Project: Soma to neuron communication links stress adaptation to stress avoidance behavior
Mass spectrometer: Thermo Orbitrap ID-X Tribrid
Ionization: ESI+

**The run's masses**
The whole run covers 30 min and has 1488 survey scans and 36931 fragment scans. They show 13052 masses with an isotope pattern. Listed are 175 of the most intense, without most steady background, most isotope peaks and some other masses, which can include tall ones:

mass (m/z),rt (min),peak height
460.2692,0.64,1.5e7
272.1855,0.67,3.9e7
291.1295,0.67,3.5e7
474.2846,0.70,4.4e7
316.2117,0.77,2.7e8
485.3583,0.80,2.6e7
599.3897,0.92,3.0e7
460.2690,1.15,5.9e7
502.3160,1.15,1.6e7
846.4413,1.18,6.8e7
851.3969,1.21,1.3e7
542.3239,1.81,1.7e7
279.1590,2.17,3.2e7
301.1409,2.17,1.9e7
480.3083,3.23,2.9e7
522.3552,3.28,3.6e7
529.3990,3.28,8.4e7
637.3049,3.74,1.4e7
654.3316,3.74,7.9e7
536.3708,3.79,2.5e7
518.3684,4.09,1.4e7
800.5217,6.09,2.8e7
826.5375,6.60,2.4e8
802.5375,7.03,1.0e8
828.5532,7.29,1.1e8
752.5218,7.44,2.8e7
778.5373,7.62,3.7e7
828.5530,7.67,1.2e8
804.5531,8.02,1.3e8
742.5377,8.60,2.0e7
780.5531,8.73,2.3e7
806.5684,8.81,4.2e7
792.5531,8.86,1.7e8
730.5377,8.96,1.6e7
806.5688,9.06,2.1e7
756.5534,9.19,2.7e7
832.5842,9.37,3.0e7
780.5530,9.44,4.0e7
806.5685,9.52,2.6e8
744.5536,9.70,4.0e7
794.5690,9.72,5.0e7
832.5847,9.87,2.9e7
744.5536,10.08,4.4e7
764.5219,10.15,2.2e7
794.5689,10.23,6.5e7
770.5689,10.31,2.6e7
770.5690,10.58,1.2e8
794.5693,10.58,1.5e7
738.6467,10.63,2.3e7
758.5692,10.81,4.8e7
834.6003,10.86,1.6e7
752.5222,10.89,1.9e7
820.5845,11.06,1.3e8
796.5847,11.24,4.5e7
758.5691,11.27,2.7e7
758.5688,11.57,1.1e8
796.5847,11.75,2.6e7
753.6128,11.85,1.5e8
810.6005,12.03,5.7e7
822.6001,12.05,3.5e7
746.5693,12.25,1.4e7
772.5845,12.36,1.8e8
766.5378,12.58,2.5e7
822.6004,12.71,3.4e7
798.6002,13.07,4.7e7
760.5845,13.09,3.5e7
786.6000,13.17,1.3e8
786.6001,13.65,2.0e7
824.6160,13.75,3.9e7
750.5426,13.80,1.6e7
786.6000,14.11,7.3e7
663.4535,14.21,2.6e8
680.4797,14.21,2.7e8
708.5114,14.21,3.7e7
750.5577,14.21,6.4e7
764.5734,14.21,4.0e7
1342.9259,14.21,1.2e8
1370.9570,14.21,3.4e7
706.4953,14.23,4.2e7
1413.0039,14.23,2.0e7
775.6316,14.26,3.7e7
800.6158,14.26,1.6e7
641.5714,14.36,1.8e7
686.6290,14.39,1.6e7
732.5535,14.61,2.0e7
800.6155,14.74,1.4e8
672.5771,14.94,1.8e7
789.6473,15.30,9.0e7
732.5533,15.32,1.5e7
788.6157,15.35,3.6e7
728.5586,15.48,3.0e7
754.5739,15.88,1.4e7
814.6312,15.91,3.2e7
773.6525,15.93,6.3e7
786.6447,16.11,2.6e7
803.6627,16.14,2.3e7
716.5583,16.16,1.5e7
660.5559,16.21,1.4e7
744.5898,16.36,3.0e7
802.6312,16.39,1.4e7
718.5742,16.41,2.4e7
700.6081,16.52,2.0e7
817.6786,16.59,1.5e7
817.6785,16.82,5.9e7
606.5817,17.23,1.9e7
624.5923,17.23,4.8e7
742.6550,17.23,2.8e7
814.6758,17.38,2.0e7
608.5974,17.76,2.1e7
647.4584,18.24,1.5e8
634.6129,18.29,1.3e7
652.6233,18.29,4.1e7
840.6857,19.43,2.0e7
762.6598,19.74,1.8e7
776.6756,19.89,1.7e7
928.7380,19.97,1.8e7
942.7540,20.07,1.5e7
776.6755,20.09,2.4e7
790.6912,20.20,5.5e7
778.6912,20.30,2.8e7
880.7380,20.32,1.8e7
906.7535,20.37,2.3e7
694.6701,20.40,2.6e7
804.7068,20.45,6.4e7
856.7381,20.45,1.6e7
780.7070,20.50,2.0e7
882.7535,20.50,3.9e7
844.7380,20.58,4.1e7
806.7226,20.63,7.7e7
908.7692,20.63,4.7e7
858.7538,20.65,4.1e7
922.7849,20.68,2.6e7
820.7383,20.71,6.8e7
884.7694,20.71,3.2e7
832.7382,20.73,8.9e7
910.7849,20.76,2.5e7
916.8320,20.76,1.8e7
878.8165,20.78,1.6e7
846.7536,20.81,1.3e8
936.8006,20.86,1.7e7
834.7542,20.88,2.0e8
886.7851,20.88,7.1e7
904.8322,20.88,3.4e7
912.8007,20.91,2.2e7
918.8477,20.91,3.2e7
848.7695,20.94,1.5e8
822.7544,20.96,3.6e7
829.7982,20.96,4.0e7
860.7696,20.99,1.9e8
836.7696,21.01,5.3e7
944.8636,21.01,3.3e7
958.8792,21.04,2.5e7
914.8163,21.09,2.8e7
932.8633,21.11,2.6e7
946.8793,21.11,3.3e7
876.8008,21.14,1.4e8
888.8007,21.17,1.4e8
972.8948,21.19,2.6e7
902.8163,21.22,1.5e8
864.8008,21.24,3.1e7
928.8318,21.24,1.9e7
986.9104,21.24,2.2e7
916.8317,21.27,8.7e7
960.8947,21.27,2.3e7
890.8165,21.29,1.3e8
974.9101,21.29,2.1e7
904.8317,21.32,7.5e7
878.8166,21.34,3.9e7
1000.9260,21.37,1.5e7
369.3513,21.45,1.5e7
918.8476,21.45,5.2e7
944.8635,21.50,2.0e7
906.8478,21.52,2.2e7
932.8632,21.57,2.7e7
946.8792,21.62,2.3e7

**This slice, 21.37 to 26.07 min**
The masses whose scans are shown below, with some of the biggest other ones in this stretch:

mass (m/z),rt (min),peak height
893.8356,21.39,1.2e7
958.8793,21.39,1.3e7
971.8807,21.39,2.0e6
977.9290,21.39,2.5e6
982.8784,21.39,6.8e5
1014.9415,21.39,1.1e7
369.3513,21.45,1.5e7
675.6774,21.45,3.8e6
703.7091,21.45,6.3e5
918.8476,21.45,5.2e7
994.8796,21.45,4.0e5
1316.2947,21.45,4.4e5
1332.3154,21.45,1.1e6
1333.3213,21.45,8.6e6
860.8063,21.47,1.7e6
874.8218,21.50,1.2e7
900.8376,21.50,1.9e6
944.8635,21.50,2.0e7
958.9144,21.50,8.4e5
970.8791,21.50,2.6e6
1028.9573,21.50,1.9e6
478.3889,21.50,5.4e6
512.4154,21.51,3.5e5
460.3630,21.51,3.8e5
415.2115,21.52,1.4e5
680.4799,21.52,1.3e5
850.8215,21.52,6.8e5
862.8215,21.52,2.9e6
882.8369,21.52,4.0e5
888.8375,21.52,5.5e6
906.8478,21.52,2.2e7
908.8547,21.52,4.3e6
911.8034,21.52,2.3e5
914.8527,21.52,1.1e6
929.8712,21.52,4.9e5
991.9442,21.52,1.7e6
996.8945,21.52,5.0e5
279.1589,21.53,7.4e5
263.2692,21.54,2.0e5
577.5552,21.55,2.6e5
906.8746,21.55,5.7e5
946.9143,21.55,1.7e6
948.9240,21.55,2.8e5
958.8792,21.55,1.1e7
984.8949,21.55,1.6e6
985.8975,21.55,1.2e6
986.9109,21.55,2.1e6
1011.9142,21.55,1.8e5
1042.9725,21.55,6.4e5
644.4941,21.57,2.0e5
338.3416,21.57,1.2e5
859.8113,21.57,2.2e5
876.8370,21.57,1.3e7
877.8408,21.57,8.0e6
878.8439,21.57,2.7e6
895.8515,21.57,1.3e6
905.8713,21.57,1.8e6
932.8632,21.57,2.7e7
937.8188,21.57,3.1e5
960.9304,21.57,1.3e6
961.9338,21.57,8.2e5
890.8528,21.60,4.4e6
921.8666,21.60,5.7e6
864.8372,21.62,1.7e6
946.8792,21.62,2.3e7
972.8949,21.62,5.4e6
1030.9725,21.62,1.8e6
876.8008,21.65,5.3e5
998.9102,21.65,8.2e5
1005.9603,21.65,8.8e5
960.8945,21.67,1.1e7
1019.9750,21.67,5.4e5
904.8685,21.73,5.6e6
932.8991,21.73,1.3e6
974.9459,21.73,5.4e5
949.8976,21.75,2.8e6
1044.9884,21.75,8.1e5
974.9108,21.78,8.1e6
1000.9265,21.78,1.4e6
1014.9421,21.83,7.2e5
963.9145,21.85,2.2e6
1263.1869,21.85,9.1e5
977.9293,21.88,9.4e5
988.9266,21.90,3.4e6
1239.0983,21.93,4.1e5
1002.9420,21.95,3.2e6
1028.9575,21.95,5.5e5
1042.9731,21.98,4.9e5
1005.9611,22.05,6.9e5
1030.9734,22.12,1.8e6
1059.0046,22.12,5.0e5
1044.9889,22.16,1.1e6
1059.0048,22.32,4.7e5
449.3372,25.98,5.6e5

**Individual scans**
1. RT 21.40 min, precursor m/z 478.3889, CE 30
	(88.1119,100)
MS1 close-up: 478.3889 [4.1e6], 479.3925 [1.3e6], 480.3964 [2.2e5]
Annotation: The ion is C29H52NO4+.
Peak assignments: 88.1119: C5H14N+

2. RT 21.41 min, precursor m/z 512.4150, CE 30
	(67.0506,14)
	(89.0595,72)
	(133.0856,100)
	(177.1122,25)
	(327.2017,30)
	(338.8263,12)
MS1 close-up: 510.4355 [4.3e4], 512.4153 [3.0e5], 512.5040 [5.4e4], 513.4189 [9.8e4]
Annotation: Ion C26H58NO8+, likely [M+NH4]+ of C26H54O8; structure open. Class: Organooxygen compounds.
Peak assignments: 89.0595: C4H9O2+; 133.0856: C6H13O3+; 177.1122: C8H17O4+; 327.2017: C14H31O8+

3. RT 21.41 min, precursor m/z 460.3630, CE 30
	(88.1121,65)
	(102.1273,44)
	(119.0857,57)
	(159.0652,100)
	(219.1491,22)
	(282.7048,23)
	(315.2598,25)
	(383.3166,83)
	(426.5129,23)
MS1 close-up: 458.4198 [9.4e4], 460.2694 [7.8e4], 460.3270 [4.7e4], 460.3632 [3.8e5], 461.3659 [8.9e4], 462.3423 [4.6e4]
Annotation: The ion is C25H50NO6+.
Peak assignments: 119.0857: C9H11+; 159.0652: C7H11O4+

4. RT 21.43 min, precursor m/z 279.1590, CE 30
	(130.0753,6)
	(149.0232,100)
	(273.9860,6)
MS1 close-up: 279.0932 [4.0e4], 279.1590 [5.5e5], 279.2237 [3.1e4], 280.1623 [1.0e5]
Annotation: The ion is C16H23O4+.
Peak assignments: 149.0232: C8H5O3+
Candidates for C16H22O4 [M+H]+, with the chance of each: Dibutyl phthalate, CCCCOC(=O)c1ccccc1C(=O)OCCCC: 0.26; Diisobutyl phthalate, CC(C)COC(=O)c1ccccc1C(=O)OCC(C)C: 0.06; Octyl hydrogen phthalate, CCCCCCCCOC(=O)c1ccccc1C(=O)O: 0.05; not listed: 0.63

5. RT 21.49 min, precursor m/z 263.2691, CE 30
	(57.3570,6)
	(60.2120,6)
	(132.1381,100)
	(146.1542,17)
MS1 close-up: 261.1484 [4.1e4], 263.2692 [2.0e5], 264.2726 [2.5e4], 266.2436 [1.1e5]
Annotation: Ion formula probably C14H35N2O2+. A better scan would help confirm this.
Peak assignments: 132.1381: C7H18NO+; 146.1542: C8H20NO+

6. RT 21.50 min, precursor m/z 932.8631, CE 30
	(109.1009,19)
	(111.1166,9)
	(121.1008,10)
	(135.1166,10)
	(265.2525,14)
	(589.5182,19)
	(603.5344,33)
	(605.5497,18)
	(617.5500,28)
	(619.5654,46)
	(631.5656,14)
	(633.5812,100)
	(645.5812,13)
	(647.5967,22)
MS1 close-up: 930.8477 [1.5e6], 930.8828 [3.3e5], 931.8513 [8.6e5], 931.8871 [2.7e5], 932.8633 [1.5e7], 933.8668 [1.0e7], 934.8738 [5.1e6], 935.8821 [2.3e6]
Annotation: [M+NH4]+ of TG 56:2, C59H110O6 (rule-based lipid annotation).
Peak assignments: 109.1009: C8H13+; 111.1166: C8H15+; 121.1008: C9H13+; 135.1166: C10H15+; 265.2525: C18H33O+; 589.5182: C38H69O4+; 603.5344: C39H71O4+; 605.5497: C39H73O4+; 617.5500: C40H73O4+; 619.5654: C40H75O4+; 631.5656: C41H75O4+; 633.5812: C41H77O4+; 645.5812: C42H77O4+; 647.5967: C42H79O4+

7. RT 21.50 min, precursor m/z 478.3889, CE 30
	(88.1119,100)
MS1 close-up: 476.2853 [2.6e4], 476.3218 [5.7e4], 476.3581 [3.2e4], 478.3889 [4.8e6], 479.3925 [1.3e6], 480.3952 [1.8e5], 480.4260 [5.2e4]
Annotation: The ion is C29H52NO4+. Class: Steroids and steroid derivatives.
Peak assignments: 88.1119: C5H14N+

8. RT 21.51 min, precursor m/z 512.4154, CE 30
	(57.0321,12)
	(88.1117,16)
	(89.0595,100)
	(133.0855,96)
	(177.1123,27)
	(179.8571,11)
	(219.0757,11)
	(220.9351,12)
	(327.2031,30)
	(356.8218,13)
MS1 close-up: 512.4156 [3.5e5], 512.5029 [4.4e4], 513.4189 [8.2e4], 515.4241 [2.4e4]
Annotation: Ion C26H58NO8+, likely [M+NH4]+ of C26H54O8; structure open. Class: Organooxygen compounds.
Peak assignments: 89.0595: C4H9O2+; 133.0855: C6H13O3+; 177.1123: C8H17O4+

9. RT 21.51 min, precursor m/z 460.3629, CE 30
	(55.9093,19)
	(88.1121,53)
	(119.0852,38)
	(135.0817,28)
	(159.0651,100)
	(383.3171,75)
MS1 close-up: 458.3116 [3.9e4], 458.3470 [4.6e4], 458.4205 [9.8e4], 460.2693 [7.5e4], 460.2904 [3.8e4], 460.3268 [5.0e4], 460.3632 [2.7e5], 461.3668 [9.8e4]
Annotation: The ion is C25H50NO6+.
Peak assignments: 119.0852: C9H11+; 159.0651: C7H11O4+

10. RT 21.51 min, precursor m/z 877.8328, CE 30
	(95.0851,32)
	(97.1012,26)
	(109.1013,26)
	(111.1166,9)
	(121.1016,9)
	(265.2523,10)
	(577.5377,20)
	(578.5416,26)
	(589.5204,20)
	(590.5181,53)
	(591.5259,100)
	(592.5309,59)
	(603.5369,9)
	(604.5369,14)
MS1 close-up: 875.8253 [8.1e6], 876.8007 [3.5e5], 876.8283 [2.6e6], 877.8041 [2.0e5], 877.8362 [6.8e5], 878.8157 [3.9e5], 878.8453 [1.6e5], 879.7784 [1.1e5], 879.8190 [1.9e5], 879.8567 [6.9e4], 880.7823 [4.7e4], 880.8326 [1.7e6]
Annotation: Ion formula probably C55H109N2O5+. Another ion of the same compound would help confirm this.

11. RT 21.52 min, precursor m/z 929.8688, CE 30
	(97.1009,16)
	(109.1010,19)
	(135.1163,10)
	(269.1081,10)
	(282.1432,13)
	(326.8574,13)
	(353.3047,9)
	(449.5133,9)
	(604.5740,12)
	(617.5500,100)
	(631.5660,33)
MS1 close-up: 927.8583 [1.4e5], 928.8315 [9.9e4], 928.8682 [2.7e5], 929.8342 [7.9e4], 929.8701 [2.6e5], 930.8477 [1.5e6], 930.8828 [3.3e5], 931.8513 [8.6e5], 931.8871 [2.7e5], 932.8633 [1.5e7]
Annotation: Ion formula probably C60H114NO5+.

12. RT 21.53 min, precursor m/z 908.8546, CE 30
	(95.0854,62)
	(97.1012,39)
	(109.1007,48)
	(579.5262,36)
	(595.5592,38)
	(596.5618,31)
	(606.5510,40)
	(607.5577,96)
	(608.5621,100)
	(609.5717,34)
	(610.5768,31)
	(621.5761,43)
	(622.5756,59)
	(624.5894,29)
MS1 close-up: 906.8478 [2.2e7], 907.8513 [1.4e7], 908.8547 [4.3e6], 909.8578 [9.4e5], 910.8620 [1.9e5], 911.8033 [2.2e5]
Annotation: Ion formula probably C57H112NO6+. What was isolated is the M+2 isotope of that ion.

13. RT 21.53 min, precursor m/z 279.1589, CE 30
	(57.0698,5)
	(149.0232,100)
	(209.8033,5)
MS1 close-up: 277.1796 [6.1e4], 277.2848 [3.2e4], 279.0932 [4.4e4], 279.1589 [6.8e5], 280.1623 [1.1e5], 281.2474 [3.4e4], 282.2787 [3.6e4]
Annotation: The ion is C16H23O4+.
Peak assignments: 57.0698: C4H9+; 149.0232: C8H5O3+
Candidates for C16H22O4 [M+H]+, with the chance of each: Dibutyl phthalate, CCCCOC(=O)c1ccccc1C(=O)OCCCC: 0.32; Diisobutyl phthalate, CC(C)COC(=O)c1ccccc1C(=O)OCC(C)C: 0.09; Octyl hydrogen phthalate, CCCCCCCCOC(=O)c1ccccc1C(=O)O: 0.06; not listed: 0.53

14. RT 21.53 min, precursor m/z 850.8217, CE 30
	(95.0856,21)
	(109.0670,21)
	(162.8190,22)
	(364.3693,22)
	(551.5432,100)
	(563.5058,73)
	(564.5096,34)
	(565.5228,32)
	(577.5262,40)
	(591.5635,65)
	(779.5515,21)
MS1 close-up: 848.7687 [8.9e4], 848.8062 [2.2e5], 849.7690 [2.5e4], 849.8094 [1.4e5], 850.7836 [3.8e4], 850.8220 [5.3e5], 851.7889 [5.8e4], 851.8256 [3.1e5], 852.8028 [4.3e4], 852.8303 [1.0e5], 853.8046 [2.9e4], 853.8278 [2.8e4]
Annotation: Ion formula probably C54H108NO5+. A better scan would help confirm this.

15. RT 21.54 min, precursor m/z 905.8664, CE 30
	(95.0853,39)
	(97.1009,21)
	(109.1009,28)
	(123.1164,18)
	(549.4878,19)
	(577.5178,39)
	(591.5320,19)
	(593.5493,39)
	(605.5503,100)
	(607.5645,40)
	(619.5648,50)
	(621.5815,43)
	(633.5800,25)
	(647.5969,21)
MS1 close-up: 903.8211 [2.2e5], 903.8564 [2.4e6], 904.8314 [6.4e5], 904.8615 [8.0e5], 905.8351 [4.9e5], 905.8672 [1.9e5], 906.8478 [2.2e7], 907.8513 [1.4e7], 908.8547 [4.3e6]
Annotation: Ion formula probably C57H113N2O5+. Another ion of the same compound would help confirm this. The spectrum may be mixed.
Peak assignments: 95.0853: C7H11+; 97.1009: C7H13+; 109.1009: C8H13+; 123.1164: C9H15+; 549.4878: C35H65O4+; 577.5178: C37H69O4+; 591.5320: C38H71O4+; 593.5493: C38H73O4+; 605.5503: C39H73O4+; 607.5645: C39H75O4+; 619.5648: C40H75O4+; 621.5815: C40H77O4+; 633.5800: C41H77O4+; 647.5969: C42H79O4+

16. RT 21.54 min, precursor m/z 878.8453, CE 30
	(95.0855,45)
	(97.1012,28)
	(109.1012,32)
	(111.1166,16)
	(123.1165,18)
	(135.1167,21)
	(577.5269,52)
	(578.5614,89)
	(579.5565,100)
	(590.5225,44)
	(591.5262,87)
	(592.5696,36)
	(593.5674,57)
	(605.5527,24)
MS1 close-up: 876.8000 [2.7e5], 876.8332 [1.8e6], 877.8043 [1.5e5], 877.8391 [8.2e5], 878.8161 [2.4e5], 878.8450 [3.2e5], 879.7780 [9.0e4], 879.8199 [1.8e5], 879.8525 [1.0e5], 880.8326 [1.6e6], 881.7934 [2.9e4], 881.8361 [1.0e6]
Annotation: Ion formula probably C56H110NO5+. What was isolated is the M+2 isotope of that ion.

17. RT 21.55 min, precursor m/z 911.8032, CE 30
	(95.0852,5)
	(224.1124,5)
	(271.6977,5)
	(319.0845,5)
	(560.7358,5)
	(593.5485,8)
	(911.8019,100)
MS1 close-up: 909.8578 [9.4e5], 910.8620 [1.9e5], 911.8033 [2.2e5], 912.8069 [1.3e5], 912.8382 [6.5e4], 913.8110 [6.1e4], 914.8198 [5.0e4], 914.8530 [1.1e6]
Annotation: The ion is C57H108NaO6+. Another ion of the same compound would help confirm this.

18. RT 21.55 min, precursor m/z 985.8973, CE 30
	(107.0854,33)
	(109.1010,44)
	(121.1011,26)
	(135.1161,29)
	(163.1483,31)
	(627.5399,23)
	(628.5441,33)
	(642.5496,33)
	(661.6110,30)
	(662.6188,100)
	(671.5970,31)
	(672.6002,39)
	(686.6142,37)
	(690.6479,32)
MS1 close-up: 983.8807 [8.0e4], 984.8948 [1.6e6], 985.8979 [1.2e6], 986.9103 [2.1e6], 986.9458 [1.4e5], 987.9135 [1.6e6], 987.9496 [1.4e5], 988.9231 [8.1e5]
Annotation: Ion formula probably C63H118NO6+.

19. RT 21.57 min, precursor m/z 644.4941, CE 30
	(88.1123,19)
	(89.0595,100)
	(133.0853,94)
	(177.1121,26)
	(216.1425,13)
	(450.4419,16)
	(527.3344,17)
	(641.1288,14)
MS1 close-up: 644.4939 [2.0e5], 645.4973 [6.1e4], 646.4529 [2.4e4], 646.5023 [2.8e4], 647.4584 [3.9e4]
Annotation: [M+NH4]+ of C32H66O11; a weak lead is CCCCCCCCCCCCOCCOCCOCCOCCOCCOCCOCCOCCOCCOCCO or something close to it.
Peak assignments: 89.0595: C4H9O2+; 133.0853: C6H13O3+; 177.1121: C8H17O4+

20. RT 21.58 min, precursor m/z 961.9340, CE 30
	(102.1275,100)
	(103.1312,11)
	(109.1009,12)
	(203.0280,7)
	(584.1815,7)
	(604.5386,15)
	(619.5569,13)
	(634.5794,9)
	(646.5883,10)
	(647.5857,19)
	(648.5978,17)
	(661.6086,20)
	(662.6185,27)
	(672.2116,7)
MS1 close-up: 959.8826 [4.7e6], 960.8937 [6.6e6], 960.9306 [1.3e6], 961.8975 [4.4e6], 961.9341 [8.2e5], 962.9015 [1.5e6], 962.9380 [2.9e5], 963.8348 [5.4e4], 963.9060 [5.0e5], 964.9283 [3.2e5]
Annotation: Fragments with one fitting formula: 109.1009 C8H13+, 102.1275 C6H16N+. The spectrum may be mixed.

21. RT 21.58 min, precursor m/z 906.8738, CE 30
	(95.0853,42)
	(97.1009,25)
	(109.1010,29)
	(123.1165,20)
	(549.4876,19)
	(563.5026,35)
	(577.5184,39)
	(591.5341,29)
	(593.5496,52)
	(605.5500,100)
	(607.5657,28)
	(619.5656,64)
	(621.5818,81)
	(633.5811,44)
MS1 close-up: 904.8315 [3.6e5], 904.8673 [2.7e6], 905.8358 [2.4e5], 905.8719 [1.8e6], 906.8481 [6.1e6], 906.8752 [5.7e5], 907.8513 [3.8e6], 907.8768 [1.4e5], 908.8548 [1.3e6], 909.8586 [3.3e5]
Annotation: Ion formula probably C58H114NO5+. The spectrum may be mixed.

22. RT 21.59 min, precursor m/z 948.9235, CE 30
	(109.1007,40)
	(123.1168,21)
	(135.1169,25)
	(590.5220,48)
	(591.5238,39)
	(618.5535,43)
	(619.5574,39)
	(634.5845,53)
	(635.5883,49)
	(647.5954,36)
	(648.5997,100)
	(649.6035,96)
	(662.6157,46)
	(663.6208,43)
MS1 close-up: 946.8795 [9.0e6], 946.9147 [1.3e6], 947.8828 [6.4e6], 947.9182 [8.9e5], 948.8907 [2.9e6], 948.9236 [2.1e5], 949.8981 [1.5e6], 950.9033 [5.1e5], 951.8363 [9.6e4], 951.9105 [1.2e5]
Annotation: Fragments with one fitting formula: 135.1169 C10H15+, 123.1168 C9H15+, 109.1007 C8H13+. The spectrum may be mixed.

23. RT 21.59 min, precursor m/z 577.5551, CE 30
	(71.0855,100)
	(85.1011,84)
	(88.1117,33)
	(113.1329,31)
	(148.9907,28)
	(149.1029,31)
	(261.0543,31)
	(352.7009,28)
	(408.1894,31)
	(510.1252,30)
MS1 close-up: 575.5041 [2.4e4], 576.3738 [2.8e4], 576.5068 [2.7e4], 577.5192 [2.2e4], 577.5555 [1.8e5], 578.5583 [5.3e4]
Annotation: Ion formula probably C38H73O3+. A better scan would help confirm this.
Peak assignments: 71.0855: C5H11+; 85.1011: C6H13+; 113.1329: C8H17+
Candidates for C38H74O4 [M+H-H2O]+, with the chance of each: Glycol distearate, CCCCCCCCCCCCCCCCCC(=O)OCCOC(=O)CCCCCCCCCCCCCCCCC: 0.20; not listed: 0.80

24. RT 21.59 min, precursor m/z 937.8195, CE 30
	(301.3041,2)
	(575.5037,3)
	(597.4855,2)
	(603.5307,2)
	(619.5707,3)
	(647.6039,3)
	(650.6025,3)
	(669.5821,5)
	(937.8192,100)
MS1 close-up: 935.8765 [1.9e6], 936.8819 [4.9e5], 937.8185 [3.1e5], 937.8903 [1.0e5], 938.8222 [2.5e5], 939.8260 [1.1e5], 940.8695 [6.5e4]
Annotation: Appears at about the same time as scan 6, and together they fit one molecule, C59H110O6, as [M+NH4]+ there and [M+Na]+ here. So this ion is probably C59H110NaO6+.
Peak assignments: 575.5037: C37H67O4+; 597.4855: C37H66NaO4+; 603.5307: C37H72NaO4+; 669.5821: C44H77O4+; 937.8192: C59H110NaO6+ (precursor)

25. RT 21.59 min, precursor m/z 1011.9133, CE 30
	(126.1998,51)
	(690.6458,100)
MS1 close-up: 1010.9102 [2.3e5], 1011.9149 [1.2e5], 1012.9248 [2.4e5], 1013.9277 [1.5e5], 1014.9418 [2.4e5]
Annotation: Ion formula probably C65H120NO6+. What was isolated is the M+1 isotope of that ion.

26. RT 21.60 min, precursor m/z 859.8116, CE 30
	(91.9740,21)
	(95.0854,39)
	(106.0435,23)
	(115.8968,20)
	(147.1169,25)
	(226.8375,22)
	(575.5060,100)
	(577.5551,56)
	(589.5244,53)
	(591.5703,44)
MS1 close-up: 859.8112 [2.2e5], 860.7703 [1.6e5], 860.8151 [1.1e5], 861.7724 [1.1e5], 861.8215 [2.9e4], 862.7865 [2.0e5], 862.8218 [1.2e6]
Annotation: The ion is C56H107O5+. A better scan would help confirm this.

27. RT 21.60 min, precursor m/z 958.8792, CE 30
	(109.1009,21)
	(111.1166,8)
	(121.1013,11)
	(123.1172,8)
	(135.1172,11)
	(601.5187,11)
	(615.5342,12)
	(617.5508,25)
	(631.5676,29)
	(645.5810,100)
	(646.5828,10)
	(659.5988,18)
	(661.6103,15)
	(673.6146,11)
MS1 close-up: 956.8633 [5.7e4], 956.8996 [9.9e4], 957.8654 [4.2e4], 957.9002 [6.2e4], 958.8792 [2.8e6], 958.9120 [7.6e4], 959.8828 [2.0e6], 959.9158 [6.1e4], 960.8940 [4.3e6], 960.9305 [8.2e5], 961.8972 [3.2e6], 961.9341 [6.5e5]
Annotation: [M+NH4]+ of TG 58:3, C61H112O6 (rule-based lipid annotation).
Peak assignments: 109.1009: C8H13+; 111.1166: C8H15+; 121.1013: C9H13+; 123.1172: C9H15+; 135.1172: C10H15+; 601.5187: C39H69O4+; 615.5342: C40H71O4+; 617.5508: C40H73O4+; 645.5810: C42H77O4+; 661.6103: C43H81O4+

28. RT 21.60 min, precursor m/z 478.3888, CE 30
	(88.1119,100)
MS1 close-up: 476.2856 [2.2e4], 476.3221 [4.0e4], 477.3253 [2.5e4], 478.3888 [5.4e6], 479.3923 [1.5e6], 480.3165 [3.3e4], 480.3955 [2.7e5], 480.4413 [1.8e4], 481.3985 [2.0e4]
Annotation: The ion is C29H52NO4+. Class: Steroids and steroid derivatives.
Peak assignments: 88.1119: C5H14N+

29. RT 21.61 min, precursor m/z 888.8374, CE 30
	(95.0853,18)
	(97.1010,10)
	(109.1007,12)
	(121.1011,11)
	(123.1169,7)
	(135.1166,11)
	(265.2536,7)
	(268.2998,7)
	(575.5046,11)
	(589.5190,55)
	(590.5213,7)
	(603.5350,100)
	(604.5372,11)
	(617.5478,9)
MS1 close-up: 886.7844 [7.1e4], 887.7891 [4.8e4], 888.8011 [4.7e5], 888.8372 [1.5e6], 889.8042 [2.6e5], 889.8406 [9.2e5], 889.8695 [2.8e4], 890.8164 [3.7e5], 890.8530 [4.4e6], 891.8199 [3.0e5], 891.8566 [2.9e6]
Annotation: Ion formula probably C57H110NO5+.
Peak assignments: 95.0853: C7H11+; 97.1010: C7H13+; 109.1007: C8H13+; 121.1011: C9H13+; 123.1169: C9H15+; 135.1166: C10H15+; 268.2998: C18H38N+; 589.5190: C38H69O4+; 603.5350: C39H71O4+; 617.5478: C40H73O4+

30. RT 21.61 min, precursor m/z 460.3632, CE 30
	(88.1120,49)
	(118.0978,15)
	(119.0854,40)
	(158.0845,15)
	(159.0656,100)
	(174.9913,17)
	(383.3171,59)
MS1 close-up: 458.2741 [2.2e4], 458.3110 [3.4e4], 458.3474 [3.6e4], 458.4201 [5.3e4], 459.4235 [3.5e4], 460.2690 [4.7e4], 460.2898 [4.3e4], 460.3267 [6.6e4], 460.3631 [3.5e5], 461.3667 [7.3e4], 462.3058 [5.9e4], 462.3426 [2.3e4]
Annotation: The ion is C25H50NO6+.
Peak assignments: 119.0854: C9H11+; 159.0656: C7H11O4+

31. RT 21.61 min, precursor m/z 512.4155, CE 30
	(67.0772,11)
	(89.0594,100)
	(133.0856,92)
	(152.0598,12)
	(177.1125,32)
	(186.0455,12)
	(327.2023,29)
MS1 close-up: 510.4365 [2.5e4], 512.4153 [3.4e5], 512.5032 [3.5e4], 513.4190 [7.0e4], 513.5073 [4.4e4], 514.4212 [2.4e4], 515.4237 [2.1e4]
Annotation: Ion C26H58NO8+, likely [M+NH4]+ of C26H54O8; structure open.
Peak assignments: 89.0594: C4H9O2+; 133.0856: C6H13O3+; 177.1125: C8H17O4+

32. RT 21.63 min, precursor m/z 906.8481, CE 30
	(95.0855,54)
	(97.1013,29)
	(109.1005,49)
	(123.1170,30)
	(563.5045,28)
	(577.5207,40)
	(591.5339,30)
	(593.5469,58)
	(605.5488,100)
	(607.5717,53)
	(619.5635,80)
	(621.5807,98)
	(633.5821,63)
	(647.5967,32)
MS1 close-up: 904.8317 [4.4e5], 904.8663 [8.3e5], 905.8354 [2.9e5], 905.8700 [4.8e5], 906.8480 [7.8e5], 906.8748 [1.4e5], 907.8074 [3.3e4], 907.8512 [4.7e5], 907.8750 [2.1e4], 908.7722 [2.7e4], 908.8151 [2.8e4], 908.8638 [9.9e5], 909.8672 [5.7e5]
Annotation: Lipid: TG 54:1 (C57H108O6, [M+NH4]+).
Peak assignments: 95.0855: C7H11+; 97.1013: C7H13+; 109.1005: C8H13+; 123.1170: C9H15+; 591.5339: C38H71O4+; 605.5488: C39H73O4+; 619.5635: C40H75O4+; 621.5807: C40H77O4+; 633.5821: C41H77O4+; 647.5967: C42H79O4+

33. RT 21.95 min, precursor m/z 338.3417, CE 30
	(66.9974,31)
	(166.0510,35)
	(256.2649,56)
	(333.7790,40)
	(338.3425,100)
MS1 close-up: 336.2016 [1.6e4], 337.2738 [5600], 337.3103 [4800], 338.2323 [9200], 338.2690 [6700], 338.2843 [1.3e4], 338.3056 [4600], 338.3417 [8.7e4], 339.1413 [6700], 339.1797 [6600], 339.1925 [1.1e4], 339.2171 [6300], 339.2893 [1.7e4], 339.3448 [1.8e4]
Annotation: Ion formula probably C22H44NO+. A better scan would help confirm this.

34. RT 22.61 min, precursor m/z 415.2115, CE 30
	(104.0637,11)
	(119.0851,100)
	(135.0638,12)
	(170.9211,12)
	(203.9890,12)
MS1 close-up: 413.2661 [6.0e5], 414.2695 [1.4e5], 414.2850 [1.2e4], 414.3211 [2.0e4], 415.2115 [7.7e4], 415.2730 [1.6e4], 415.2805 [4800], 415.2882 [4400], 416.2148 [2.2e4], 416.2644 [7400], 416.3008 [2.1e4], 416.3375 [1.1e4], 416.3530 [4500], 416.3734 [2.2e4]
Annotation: Ion formula probably C24H31O6+.
Peak assignments: 119.0851: C9H11+
Candidates for C24H32O7 [M+H-H2O]+, with the chance of each: Schizandrin, COc1cc2c(c(OC)c1OC)-c1c(cc(OC)c(OC)c1OC)CC(C)(O)C(C)C2: 0.26; not listed: 0.74

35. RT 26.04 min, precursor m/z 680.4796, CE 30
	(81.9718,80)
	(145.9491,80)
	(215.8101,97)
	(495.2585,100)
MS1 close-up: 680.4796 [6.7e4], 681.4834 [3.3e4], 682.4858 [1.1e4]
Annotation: The ion is C42H67NO4P+. Another ion of the same compound would help confirm this. Much of the strong signal is not assigned to this ion.

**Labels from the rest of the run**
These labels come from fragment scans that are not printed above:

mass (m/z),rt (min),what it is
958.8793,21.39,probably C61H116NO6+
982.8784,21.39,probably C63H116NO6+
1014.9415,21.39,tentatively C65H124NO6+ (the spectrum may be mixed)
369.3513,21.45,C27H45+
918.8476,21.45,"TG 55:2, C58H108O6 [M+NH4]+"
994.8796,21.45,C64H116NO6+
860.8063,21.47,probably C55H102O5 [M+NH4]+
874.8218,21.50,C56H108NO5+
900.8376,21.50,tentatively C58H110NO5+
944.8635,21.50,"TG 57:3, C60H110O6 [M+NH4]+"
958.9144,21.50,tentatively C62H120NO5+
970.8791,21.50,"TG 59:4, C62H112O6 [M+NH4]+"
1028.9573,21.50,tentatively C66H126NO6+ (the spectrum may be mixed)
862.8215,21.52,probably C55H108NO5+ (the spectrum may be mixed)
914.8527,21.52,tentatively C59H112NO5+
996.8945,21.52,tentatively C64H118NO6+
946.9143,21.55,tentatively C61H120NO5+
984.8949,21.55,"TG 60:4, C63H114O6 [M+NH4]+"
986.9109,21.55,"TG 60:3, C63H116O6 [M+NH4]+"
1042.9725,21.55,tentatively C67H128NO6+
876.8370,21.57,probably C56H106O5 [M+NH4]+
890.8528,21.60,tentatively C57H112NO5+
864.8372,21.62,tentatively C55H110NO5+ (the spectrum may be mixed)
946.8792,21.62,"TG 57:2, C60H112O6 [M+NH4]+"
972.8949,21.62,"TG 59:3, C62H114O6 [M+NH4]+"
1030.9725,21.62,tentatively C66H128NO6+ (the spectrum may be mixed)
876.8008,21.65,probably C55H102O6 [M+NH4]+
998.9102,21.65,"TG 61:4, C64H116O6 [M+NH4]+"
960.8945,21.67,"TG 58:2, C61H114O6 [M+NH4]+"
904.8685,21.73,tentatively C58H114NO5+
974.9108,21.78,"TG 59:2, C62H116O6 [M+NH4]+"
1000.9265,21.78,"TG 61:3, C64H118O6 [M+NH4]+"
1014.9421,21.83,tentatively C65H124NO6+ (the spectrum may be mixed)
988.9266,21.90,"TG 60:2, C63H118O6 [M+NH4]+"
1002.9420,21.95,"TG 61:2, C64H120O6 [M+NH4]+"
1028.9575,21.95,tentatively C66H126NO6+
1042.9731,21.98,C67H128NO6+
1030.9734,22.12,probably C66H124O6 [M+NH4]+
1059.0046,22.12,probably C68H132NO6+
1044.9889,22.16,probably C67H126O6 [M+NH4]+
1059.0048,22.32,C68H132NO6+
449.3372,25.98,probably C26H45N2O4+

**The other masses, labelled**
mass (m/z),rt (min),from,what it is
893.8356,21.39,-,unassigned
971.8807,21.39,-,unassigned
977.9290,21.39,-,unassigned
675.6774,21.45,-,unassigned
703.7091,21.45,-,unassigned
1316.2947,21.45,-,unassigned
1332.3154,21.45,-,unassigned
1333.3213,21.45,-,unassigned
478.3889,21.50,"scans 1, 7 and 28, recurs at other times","C29H52NO4+ (perhaps background, or a peak's tail)"
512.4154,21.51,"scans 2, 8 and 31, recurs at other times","probably C26H54O8 [M+NH4]+ (perhaps background, or a peak's tail)"
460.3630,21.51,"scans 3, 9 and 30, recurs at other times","C25H50NO6+ (perhaps background, or a peak's tail)"
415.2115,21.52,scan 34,tentatively C24H31O6+
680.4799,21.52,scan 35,probably C42H67NO4P+ (the spectrum may be mixed)
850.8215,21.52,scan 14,tentatively C54H108NO5+
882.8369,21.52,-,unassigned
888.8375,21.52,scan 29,tentatively C57H110NO5+
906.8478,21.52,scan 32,"TG 54:1, C57H108O6 [M+NH4]+"
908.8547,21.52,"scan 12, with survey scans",probably an isotope peak of 906.8478
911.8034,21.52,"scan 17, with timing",probably [M+Na]+ of the molecule that gives 906.8478 (TG 54:1)
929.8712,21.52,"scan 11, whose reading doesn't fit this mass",unassigned
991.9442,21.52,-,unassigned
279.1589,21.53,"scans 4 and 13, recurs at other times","C16H23O4+ (perhaps background, or a peak's tail)"
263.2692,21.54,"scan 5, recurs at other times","tentatively C14H35N2O2+ (perhaps background, or a peak's tail)"
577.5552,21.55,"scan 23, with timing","C38H73O3+, probably an in-source fragment of the molecule that gives 859.8113 (C56H107O5+)"
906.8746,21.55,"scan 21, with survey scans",probably an isotope peak of 904.8660
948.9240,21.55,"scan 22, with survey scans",probably an isotope peak of 946.9143
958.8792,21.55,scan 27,"TG 58:3, C61H112O6 [M+NH4]+"
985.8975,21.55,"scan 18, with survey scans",probably an isotope peak of 984.8949
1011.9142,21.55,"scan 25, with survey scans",probably an isotope peak of 1010.9102
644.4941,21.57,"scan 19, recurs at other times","tentatively CCCCCCCCCCCCOCCOCCOCCOCCOCCOCCOCCOCCOCCOCCO or an isomer, C32H66O11 [M+NH4]+, usually a lab contaminant (perhaps background, or a peak's tail)"
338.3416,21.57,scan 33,tentatively C22H44NO+
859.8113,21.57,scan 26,probably C56H107O5+
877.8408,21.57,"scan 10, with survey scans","probably an isotope peak of 876.8370, and not the ion that its scan alone suggests"
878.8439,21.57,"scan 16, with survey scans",probably an isotope peak of 876.8370
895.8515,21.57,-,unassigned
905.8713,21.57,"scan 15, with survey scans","probably an isotope peak of 904.8660, and not the ion that its scan alone suggests"
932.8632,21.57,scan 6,"TG 56:2, C59H110O6 [M+NH4]+"
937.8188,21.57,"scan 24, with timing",probably [M+Na]+ of the molecule that gives 932.8632 (TG 56:2)
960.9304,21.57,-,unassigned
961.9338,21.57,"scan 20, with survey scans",probably an isotope peak of 960.9304
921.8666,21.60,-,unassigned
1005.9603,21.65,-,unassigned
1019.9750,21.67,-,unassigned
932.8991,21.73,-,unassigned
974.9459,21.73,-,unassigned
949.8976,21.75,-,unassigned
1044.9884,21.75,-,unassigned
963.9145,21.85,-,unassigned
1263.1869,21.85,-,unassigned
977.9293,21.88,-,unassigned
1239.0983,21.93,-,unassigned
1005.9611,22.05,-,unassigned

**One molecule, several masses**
- At 21.52 min, 2 masses probably come from one molecule, TG 54:1 (C57H108O6): 906.8478 [M+NH4]+ and 911.8034 [M+Na]+.
- At 21.57 min, 2 masses probably come from one molecule, TG 56:2 (C59H110O6): 932.8632 [M+NH4]+ and 937.8188 [M+Na]+.